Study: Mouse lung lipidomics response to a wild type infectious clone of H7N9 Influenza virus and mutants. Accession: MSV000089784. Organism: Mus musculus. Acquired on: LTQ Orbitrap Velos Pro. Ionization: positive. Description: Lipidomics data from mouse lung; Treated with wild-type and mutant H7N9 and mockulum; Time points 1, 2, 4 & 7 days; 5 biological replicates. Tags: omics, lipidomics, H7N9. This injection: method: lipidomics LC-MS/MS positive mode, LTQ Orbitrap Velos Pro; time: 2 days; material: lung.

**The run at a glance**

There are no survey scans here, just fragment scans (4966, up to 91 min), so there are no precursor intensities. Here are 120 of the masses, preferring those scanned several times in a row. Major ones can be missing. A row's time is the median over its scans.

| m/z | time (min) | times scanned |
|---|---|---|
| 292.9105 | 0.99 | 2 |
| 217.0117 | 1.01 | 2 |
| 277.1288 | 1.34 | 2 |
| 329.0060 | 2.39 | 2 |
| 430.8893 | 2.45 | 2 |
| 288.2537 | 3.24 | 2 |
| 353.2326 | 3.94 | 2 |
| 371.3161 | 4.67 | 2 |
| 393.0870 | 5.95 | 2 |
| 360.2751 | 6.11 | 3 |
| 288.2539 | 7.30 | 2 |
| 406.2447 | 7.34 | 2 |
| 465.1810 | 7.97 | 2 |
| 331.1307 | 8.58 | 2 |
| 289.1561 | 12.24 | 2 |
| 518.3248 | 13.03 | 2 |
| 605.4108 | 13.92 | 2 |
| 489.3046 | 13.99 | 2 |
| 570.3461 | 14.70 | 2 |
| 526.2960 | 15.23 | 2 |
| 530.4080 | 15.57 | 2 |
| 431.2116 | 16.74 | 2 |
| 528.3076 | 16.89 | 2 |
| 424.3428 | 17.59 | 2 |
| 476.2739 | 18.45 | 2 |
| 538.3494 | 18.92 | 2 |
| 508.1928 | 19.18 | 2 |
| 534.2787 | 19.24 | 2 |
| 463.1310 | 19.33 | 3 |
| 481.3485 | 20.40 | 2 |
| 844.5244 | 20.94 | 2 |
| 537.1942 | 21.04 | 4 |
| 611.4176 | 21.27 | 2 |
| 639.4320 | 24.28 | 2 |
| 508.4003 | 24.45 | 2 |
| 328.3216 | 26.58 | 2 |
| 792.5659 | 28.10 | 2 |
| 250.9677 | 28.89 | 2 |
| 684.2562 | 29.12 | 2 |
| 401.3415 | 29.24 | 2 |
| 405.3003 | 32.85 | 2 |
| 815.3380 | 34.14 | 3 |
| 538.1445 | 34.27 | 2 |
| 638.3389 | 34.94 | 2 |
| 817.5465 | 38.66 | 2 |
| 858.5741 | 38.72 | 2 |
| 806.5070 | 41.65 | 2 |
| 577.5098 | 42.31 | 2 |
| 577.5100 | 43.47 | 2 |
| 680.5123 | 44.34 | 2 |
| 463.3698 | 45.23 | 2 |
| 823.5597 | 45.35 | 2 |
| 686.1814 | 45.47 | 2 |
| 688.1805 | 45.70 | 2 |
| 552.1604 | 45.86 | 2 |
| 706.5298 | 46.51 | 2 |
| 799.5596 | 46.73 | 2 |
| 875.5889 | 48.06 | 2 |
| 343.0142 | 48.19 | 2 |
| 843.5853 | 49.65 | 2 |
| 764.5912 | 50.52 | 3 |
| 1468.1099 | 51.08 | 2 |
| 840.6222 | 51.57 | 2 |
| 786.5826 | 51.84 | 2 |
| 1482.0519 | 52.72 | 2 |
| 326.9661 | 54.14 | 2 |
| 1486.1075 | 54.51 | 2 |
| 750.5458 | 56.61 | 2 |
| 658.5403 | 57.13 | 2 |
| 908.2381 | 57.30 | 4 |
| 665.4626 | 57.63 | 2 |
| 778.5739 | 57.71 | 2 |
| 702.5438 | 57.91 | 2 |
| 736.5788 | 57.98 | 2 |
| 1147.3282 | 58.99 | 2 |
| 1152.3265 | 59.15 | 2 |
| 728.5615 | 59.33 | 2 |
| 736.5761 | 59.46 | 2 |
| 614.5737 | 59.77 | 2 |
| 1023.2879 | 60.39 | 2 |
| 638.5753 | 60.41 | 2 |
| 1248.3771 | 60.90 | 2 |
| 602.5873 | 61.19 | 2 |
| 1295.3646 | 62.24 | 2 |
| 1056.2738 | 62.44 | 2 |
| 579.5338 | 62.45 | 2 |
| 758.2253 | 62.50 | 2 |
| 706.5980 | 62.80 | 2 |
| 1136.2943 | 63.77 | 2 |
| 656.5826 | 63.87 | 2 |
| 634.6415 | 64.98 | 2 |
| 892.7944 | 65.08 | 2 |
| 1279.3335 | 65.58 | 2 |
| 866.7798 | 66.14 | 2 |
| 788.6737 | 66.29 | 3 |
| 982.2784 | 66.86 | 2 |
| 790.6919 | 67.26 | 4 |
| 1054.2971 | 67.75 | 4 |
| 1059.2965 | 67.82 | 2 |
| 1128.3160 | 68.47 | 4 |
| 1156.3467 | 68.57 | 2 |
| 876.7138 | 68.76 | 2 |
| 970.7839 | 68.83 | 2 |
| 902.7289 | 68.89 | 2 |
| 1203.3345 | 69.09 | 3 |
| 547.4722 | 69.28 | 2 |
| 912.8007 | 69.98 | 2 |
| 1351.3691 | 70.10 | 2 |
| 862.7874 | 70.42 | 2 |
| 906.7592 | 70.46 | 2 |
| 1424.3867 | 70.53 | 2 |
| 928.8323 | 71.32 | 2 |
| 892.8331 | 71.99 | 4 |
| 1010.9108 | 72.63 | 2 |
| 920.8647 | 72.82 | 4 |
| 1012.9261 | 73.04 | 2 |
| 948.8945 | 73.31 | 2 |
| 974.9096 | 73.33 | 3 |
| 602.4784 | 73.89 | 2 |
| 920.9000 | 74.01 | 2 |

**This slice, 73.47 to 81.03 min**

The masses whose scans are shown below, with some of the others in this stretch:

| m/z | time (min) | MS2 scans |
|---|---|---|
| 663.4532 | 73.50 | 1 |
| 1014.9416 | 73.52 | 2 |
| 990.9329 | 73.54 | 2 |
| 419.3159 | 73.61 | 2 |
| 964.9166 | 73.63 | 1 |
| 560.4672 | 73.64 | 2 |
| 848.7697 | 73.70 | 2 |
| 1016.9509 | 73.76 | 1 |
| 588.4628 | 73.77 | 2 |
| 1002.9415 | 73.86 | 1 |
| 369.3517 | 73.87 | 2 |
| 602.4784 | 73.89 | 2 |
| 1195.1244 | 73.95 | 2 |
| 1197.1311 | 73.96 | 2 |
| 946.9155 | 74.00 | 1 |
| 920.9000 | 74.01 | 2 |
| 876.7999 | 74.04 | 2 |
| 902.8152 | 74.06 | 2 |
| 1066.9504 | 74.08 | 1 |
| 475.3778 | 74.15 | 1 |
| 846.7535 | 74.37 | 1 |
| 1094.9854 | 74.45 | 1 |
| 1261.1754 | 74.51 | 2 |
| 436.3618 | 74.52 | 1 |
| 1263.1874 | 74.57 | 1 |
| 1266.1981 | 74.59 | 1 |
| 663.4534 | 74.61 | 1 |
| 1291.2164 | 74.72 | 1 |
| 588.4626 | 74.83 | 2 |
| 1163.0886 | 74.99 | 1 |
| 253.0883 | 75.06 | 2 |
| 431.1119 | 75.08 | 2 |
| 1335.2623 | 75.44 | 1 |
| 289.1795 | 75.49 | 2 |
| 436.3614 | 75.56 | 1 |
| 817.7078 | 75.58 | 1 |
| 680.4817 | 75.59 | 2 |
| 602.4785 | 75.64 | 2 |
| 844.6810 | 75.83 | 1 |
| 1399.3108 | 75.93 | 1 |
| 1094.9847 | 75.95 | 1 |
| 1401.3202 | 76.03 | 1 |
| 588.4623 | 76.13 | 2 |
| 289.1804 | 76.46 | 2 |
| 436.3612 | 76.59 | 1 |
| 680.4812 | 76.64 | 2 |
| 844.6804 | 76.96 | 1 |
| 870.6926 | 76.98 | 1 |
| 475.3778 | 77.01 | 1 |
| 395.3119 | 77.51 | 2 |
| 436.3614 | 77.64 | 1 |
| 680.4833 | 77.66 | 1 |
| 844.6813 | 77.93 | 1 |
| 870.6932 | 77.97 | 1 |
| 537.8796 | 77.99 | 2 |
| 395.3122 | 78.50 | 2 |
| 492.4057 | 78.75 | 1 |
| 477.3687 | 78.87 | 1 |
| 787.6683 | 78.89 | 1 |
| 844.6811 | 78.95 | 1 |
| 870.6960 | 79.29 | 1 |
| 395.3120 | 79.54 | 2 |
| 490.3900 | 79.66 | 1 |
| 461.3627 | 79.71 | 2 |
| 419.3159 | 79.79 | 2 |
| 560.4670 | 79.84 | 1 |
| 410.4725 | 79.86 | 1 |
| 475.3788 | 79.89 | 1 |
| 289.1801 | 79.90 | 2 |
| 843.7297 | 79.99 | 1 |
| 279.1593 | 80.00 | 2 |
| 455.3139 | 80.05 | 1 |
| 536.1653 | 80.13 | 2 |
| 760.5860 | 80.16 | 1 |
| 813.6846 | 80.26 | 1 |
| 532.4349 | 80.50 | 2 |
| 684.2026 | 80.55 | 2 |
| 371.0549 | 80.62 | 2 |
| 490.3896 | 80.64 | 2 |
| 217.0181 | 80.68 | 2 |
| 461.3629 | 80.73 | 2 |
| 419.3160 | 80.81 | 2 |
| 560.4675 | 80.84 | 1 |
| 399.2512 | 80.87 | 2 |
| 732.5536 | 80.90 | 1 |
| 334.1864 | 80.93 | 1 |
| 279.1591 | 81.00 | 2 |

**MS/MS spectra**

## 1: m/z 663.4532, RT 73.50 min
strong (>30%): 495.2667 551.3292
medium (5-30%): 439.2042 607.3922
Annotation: [M+H]+ of Tris(2,4-di-tert-butylphenyl)phosphate (C42H63O4P); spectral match. CC(C)(C)c1ccc(OP(=O)(Oc2ccc(C(C)(C)C)cc2C(C)(C)C)Oc2ccc(C(C)(C)C)cc2C(C)(C)C)c(C(C)(C)C)c1.
Peaks: 607.3922 = C38H56O4P+ (loss of C4H8); 551.3292 = C34H48O4P+ (loss of C8H16); 495.2667 = C30H40O4P+ (loss of C12H24); 439.2042 = C26H32O4P+

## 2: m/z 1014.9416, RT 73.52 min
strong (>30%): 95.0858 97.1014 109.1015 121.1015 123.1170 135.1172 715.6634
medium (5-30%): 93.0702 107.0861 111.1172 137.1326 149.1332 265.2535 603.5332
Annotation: [M+NH4]+ of TG 62:3, C65H120O6 (rule-based lipid annotation).
Peaks: 715.6634 = C47H87O4+; 603.5332 = C39H71O4+; 265.2535 = C18H33O+; 149.1332 = C11H17+; 137.1326 = C10H17+; 135.1172 = C10H15+; 123.1170 = C9H15+; 121.1015 = C9H13+; 111.1172 = C8H15+; 109.1015 = C8H13+; 107.0861 = C8H11+; 97.1014 = C7H13+; 95.0858 = C7H11+; 93.0702 = C7H9+

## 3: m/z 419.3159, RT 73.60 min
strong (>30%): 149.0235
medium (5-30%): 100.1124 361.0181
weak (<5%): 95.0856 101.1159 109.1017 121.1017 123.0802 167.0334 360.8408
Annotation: Likely formula C26H42O4 ([M+H]+, ion C26H43O4+). Estimated probability 0.97.
Peaks: 149.0235 = C8H5O3+; 123.0802 = C8H11O+

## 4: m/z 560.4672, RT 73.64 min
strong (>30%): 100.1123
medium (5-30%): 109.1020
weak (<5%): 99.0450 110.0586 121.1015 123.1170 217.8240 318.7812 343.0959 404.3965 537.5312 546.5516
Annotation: The ion is C35H62NO4+. Estimated probability 0.98.
Peaks: 109.1020 = C8H13+; 100.1123 = C6H14N+

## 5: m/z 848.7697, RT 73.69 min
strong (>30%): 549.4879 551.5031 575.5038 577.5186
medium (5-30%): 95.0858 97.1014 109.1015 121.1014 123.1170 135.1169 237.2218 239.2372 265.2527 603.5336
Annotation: triacylglycerol; TG 50:2; C53H98O6; [M+NH4]+.
Peaks: 603.5336 = C39H71O4+; 577.5186 = C37H69O4+; 575.5038 = C37H67O4+; 551.5031 = C35H67O4+; 549.4879 = C35H65O4+; 265.2527 = C18H33O+; 239.2372 = C16H31O+; 237.2218 = C16H29O+; 135.1169 = C10H15+; 123.1170 = C9H15+; 121.1014 = C9H13+; 109.1015 = C8H13+; 97.1014 = C7H13+; 95.0858 = C7H11+

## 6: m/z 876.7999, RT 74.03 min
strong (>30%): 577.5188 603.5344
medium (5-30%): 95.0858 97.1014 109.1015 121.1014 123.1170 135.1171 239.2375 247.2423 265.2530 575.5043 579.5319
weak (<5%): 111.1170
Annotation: [M+NH4]+ of TG 52:2, C55H102O6 (rule-based lipid annotation). Sum composition; the individual chains are not resolved.
Peaks: 603.5344 = C39H71O4+; 577.5188 = C37H69O4+; 575.5043 = C37H67O4+; 265.2530 = C18H33O+; 247.2423 = C18H31+; 239.2375 = C16H31O+; 135.1171 = C10H15+; 123.1170 = C9H15+; 121.1014 = C9H13+; 111.1170 = C8H15+; 109.1015 = C8H13+; 97.1014 = C7H13+; 95.0858 = C7H11+

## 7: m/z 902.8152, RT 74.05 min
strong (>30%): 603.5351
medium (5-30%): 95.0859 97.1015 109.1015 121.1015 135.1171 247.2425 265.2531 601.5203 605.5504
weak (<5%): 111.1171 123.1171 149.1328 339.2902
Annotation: Level 3: TG 54:3 | C57H104O6 | [M+NH4]+.
Peaks: 605.5504 = C39H73O4+; 603.5351 = C39H71O4+; 601.5203 = C39H69O4+; 339.2902 = C21H39O3+; 265.2531 = C18H33O+; 247.2425 = C18H31+; 149.1328 = C11H17+; 135.1171 = C10H15+; 123.1171 = C9H15+; 121.1015 = C9H13+; 111.1171 = C8H15+; 109.1015 = C8H13+; 97.1015 = C7H13+; 95.0859 = C7H11+

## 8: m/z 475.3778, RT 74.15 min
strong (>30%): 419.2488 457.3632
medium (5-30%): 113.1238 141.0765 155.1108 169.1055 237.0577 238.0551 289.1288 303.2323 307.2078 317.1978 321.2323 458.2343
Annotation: Tentative composition C30H51O4+. Some main peaks are unassigned, so the spectrum may be mixed.

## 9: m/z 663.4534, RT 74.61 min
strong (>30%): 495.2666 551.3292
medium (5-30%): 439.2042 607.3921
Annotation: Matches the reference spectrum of Tris(2,4-di-tert-butylphenyl)phosphate. Formula C42H63O4P, ion [M+H]+, structure CC(C)(C)c1ccc(OP(=O)(Oc2ccc(C(C)(C)C)cc2C(C)(C)C)Oc2ccc(C(C)(C)C)cc2C(C)(C)C)c(C(C)(C)C)c1.
Peaks: 607.3921 = C38H56O4P+ (loss of C4H8); 551.3292 = C34H48O4P+ (loss of C8H16); 495.2666 = C30H40O4P+ (loss of C12H24); 439.2042 = C26H32O4P+

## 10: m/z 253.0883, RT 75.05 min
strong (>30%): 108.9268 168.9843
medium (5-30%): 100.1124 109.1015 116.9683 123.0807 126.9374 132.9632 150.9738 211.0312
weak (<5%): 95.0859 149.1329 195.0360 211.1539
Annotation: Low-mass fragments fit 123.0807 C8H11O+, 109.1015 C8H13+. No confident formula. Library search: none.

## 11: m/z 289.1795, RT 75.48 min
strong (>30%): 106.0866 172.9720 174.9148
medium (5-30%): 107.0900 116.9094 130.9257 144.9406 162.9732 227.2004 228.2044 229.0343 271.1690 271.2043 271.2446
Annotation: Losses from the precursor: H2O to 271.1690. No confident formula. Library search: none.

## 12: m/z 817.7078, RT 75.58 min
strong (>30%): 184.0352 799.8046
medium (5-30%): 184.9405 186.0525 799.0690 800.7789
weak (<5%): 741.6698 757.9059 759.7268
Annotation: Tentative composition C47H96N2O6P+. What was isolated is the M+2 isotope of that ion.

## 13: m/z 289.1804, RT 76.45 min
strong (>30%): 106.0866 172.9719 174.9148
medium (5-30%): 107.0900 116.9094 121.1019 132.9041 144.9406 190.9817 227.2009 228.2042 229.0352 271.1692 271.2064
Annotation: Low-mass fragments fit 121.1019 C9H13+. No confident formula. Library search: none.

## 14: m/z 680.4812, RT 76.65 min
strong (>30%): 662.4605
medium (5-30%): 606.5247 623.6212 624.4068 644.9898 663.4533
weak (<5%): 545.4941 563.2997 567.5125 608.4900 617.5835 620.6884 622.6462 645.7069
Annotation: Tentative composition C42H67NO4P+. Another ion of the same compound would help confirm this.

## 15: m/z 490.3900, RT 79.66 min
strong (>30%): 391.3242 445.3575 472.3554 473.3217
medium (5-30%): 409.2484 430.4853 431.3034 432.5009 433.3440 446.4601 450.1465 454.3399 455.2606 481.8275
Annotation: Tentative composition C30H52NO4+.

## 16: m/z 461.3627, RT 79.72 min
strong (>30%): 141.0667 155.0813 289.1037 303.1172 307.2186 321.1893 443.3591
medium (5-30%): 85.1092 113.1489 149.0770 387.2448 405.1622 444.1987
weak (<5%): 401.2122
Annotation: The ion is C29H49O4+. This scan alone may not settle the call. Some main peaks are unassigned, so the spectrum may be mixed.

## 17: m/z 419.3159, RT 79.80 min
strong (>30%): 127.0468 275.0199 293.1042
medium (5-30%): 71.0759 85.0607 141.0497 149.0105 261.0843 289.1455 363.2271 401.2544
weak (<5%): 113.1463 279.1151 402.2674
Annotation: The ion is C26H43O4+. This scan alone may not settle the call. Some main peaks are unassigned, so the spectrum may be mixed.

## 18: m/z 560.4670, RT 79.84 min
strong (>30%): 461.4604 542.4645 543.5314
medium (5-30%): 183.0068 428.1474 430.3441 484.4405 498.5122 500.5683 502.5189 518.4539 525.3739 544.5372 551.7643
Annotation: Tentative composition C35H62NO4+.

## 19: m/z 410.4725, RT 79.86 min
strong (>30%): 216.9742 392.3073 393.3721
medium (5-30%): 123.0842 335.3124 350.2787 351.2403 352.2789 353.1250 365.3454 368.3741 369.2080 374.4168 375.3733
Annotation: Tentative composition C28H60N+. Some main peaks are unassigned, so the spectrum may be mixed.

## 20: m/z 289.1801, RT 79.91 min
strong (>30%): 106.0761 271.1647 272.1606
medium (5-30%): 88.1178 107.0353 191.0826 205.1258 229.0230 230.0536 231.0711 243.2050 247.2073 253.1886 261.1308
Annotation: Tentative composition C18H25O3+. Some main peaks are unassigned, so the spectrum may be mixed.

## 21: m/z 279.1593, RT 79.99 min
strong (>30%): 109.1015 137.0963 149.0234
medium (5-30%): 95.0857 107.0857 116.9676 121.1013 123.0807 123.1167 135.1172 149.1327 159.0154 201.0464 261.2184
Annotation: Likely formula C16H22O4 ([M+H]+, ion C16H23O4+). Estimated probability 0.85.
Peaks: 149.1327 = C11H17+ (loss of C5H6O4); 149.0234 = C8H5O3+ (loss of C8H18O); 137.0963 = C9H13O+ (loss of C7H10O3); 135.1172 = C10H15+ (loss of C6H8O4); 123.1167 = C9H15+ (loss of C7H8O4); 123.0807 = C8H11O+ (loss of C8H12O3); 121.1013 = C9H13+ (loss of C7H10O4); 109.1015 = C8H13+ (loss of C8H10O4); 107.0857 = C8H11+ (loss of C8H12O4); 95.0857 = C7H11+ (loss of C9H12O4)
Candidates for C16H22O4 [M+H]+, with the chance of each: Dibutyl phthalate, CCCCOC(=O)c1ccccc1C(=O)OCCCC (0.26); MEHP, CCCCC(CC)COC(=O)c1ccccc1C(=O)O (0.09); Diisobutyl phthalate, CC(C)COC(=O)c1ccccc1C(=O)OCC(C)C (0.08); Octyl hydrogen phthalate, CCCCCCCCOC(=O)c1ccccc1C(=O)O (0.04); not listed (0.53)

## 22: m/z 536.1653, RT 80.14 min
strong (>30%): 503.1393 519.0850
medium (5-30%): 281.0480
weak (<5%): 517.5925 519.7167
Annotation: Likely siloxane background ion. This scan alone may not settle the call. Estimated probability 0.93.

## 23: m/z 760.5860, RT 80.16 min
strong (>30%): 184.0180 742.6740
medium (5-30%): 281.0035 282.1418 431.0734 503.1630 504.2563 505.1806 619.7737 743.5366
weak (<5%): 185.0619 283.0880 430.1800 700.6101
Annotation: The ion is C42H83NO8P+. This scan alone may not settle the call. Some main peaks are unassigned, so the spectrum may be mixed.

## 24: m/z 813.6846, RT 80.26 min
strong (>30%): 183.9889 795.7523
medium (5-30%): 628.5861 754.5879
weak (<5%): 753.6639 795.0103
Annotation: Tentative composition C47H94N2O6P+.

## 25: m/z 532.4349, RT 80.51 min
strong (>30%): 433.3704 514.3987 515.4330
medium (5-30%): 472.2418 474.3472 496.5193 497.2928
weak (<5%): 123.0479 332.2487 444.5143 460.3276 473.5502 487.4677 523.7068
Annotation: Tentative composition C33H58NO4+. This scan alone may not settle the call. Estimated probability 0.76.
Peaks: 515.4330 = C33H57NO3+•

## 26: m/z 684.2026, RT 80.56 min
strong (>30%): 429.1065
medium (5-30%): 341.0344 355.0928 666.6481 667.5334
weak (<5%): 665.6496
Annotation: Likely siloxane background ion. This scan alone may not settle the call. Estimated probability 0.93.

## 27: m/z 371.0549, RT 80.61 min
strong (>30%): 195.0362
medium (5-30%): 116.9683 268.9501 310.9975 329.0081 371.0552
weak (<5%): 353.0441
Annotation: Likely metal adduct ion. Estimated probability 0.78.

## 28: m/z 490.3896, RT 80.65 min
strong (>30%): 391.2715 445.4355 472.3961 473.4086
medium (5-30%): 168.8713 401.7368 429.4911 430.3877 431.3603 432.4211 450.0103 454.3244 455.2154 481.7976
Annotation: Tentative composition C30H52NO4+. Some main peaks are unassigned, so the spectrum may be mixed.

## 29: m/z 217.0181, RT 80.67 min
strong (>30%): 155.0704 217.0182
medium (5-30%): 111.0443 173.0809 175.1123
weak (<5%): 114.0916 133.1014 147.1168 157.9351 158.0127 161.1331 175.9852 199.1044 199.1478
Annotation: Low-mass fragments fit 111.0443 C6H7O2+. No confident formula. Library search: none.

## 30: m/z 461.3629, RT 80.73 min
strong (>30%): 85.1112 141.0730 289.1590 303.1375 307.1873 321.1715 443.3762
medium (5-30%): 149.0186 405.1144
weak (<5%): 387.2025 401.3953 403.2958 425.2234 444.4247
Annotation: The ion is C29H49O4+. This scan alone may not settle the call. Some main peaks are unassigned, so the spectrum may be mixed.

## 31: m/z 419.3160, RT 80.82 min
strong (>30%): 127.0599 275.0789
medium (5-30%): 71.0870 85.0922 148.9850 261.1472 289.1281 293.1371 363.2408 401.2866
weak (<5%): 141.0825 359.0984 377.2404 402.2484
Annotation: The ion is C26H43O4+. This scan alone may not settle the call. Some main peaks are unassigned, so the spectrum may be mixed.

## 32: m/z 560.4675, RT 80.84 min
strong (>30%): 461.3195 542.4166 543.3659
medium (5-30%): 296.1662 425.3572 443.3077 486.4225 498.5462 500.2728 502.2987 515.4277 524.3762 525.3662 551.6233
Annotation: The ion is C35H62NO4+. This scan alone may not settle the call. Some main peaks are unassigned, so the spectrum may be mixed.

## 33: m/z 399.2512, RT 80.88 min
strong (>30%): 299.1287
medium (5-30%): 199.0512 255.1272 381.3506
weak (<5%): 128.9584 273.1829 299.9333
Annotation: The ion is C18H40O7P+. This scan alone may not settle the call. Some main peaks are unassigned, so the spectrum may be mixed.

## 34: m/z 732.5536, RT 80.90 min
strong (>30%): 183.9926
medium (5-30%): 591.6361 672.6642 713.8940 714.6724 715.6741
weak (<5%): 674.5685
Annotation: Tentative composition C40H79NO8P+. Estimated probability 0.76. Likely class: Glycerophospholipids.
Peaks: 183.9926 = C7H5O4P+•

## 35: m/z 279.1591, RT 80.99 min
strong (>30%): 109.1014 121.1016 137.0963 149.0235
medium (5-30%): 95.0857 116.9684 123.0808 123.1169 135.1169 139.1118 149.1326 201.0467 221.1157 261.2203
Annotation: Likely formula C16H22O4 ([M+H]+, ion C16H23O4+). Estimated probability 1.00.
Peaks: 149.1326 = C11H17+ (loss of C5H6O4); 149.0235 = C8H5O3+ (loss of C8H18O); 139.1118 = C9H15O+ (loss of C7H8O3); 137.0963 = C9H13O+ (loss of C7H10O3); 135.1169 = C10H15+ (loss of C6H8O4); 123.1169 = C9H15+ (loss of C7H8O4); 123.0808 = C8H11O+ (loss of C8H12O3); 121.1016 = C9H13+ (loss of C7H10O4); 109.1014 = C8H13+ (loss of C8H10O4); 95.0857 = C7H11+ (loss of C9H12O4)

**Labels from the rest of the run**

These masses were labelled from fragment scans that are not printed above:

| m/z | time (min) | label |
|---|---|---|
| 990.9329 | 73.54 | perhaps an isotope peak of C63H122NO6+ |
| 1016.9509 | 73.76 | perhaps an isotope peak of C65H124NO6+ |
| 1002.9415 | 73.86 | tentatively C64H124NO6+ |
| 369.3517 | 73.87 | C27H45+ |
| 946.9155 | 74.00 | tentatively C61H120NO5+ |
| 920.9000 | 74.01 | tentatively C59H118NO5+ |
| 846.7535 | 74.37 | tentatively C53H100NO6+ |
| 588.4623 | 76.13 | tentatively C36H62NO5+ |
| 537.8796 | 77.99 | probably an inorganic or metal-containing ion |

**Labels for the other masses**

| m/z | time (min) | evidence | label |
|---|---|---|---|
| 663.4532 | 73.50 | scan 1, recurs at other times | putatively Tris(2,4-di-tert-butylphenyl)phosphate, C42H63O4P [M+H]+, usually a lab contaminant (perhaps background, or a peak's tail) |
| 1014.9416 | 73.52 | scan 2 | TG 62:3, C65H120O6 [M+NH4]+ |
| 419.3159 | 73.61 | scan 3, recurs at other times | probably C26H42O4 [M+H]+ (perhaps background, or a peak's tail) |
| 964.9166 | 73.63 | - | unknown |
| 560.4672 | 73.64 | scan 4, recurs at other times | C35H62NO4+ (perhaps background, or a peak's tail) |
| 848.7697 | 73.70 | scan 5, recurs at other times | TG 50:2, C53H98O6 [M+NH4]+ (perhaps background, or a peak's tail) |
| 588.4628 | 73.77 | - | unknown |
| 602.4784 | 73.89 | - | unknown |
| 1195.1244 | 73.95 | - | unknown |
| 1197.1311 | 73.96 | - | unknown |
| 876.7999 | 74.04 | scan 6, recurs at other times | TG 52:2, C55H102O6 [M+NH4]+ (perhaps background, or a peak's tail) |
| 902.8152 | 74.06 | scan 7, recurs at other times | TG 54:3, C57H104O6 [M+NH4]+ (perhaps background, or a peak's tail) |
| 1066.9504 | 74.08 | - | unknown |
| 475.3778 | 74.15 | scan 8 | tentatively C30H51O4+ (the spectrum may be mixed) |
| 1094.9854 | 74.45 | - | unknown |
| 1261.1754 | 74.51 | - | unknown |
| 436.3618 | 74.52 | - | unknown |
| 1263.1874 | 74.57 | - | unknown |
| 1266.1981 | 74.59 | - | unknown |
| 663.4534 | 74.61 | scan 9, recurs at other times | putatively Tris(2,4-di-tert-butylphenyl)phosphate, C42H63O4P [M+H]+, usually a lab contaminant (perhaps background, or a peak's tail) |
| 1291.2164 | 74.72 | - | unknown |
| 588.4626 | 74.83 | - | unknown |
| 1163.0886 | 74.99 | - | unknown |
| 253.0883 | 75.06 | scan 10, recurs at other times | unknown (perhaps background, or a peak's tail) |
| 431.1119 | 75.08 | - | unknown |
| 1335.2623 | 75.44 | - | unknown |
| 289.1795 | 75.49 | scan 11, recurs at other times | unknown (perhaps background, or a peak's tail) |
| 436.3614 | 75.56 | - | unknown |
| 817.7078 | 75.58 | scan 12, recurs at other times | perhaps an isotope peak of C47H96N2O6P+ (perhaps background, or a peak's tail) |
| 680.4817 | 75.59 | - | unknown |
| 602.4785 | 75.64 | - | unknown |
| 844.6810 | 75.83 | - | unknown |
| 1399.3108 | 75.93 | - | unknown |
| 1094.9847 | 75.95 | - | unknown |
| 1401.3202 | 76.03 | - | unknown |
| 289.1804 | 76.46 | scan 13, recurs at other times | unknown (perhaps background, or a peak's tail) |
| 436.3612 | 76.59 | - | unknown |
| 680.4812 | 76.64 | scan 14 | tentatively C42H67NO4P+ |
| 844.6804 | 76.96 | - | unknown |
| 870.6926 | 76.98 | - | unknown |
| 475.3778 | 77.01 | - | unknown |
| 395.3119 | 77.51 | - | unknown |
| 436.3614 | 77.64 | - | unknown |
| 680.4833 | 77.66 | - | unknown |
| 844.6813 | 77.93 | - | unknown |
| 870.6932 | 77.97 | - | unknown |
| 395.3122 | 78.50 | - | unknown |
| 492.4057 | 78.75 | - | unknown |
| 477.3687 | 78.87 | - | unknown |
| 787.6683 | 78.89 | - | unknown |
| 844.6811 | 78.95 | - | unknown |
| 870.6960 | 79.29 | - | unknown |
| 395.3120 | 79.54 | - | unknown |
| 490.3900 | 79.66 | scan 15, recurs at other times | tentatively C30H52NO4+ (perhaps background, or a peak's tail) |
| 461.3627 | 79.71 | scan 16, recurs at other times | probably C29H49O4+ (the spectrum may be mixed) (perhaps background, or a peak's tail) |
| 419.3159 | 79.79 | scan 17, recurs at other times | probably C26H43O4+ (the spectrum may be mixed) (perhaps background, or a peak's tail) |
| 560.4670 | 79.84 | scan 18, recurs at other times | tentatively C35H62NO4+ (perhaps background, or a peak's tail) |
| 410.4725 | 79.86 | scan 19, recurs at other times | tentatively C28H60N+ (the spectrum may be mixed) (perhaps background, or a peak's tail) |
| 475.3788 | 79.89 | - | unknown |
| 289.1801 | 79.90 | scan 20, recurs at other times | tentatively C18H25O3+ (the spectrum may be mixed) (perhaps background, or a peak's tail) |
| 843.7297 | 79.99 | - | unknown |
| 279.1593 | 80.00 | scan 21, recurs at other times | probably C16H22O4 [M+H]+ (perhaps background, or a peak's tail) |
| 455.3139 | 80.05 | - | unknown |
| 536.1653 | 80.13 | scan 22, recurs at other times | probably a siloxane background ion (perhaps background, or a peak's tail) |
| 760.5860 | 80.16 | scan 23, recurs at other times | probably C42H83NO8P+ (the spectrum may be mixed) (perhaps background, or a peak's tail) |
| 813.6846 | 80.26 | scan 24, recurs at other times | tentatively C47H94N2O6P+ (perhaps background, or a peak's tail) |
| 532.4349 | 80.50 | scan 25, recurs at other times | tentatively C33H58NO4+ (perhaps background, or a peak's tail) |
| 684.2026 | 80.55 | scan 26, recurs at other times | probably a siloxane background ion (perhaps background, or a peak's tail) |
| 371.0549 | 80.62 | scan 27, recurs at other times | probably a metal adduct ion (perhaps background, or a peak's tail) |
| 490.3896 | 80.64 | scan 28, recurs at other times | tentatively C30H52NO4+ (the spectrum may be mixed) (perhaps background, or a peak's tail) |
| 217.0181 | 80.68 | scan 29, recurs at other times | unknown (perhaps background, or a peak's tail) |
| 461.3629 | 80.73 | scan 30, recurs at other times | probably C29H49O4+ (the spectrum may be mixed) (perhaps background, or a peak's tail) |
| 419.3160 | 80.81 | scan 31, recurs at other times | probably C26H43O4+ (the spectrum may be mixed) (perhaps background, or a peak's tail) |
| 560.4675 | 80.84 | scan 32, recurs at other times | probably C35H62NO4+ (the spectrum may be mixed) (perhaps background, or a peak's tail) |
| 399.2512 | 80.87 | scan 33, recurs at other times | probably C18H40O7P+ (the spectrum may be mixed) (perhaps background, or a peak's tail) |
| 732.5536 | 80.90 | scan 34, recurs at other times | tentatively C40H79NO8P+ (perhaps background, or a peak's tail) |
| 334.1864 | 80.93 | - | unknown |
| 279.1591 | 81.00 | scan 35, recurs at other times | probably C16H22O4 [M+H]+ (perhaps background, or a peak's tail) |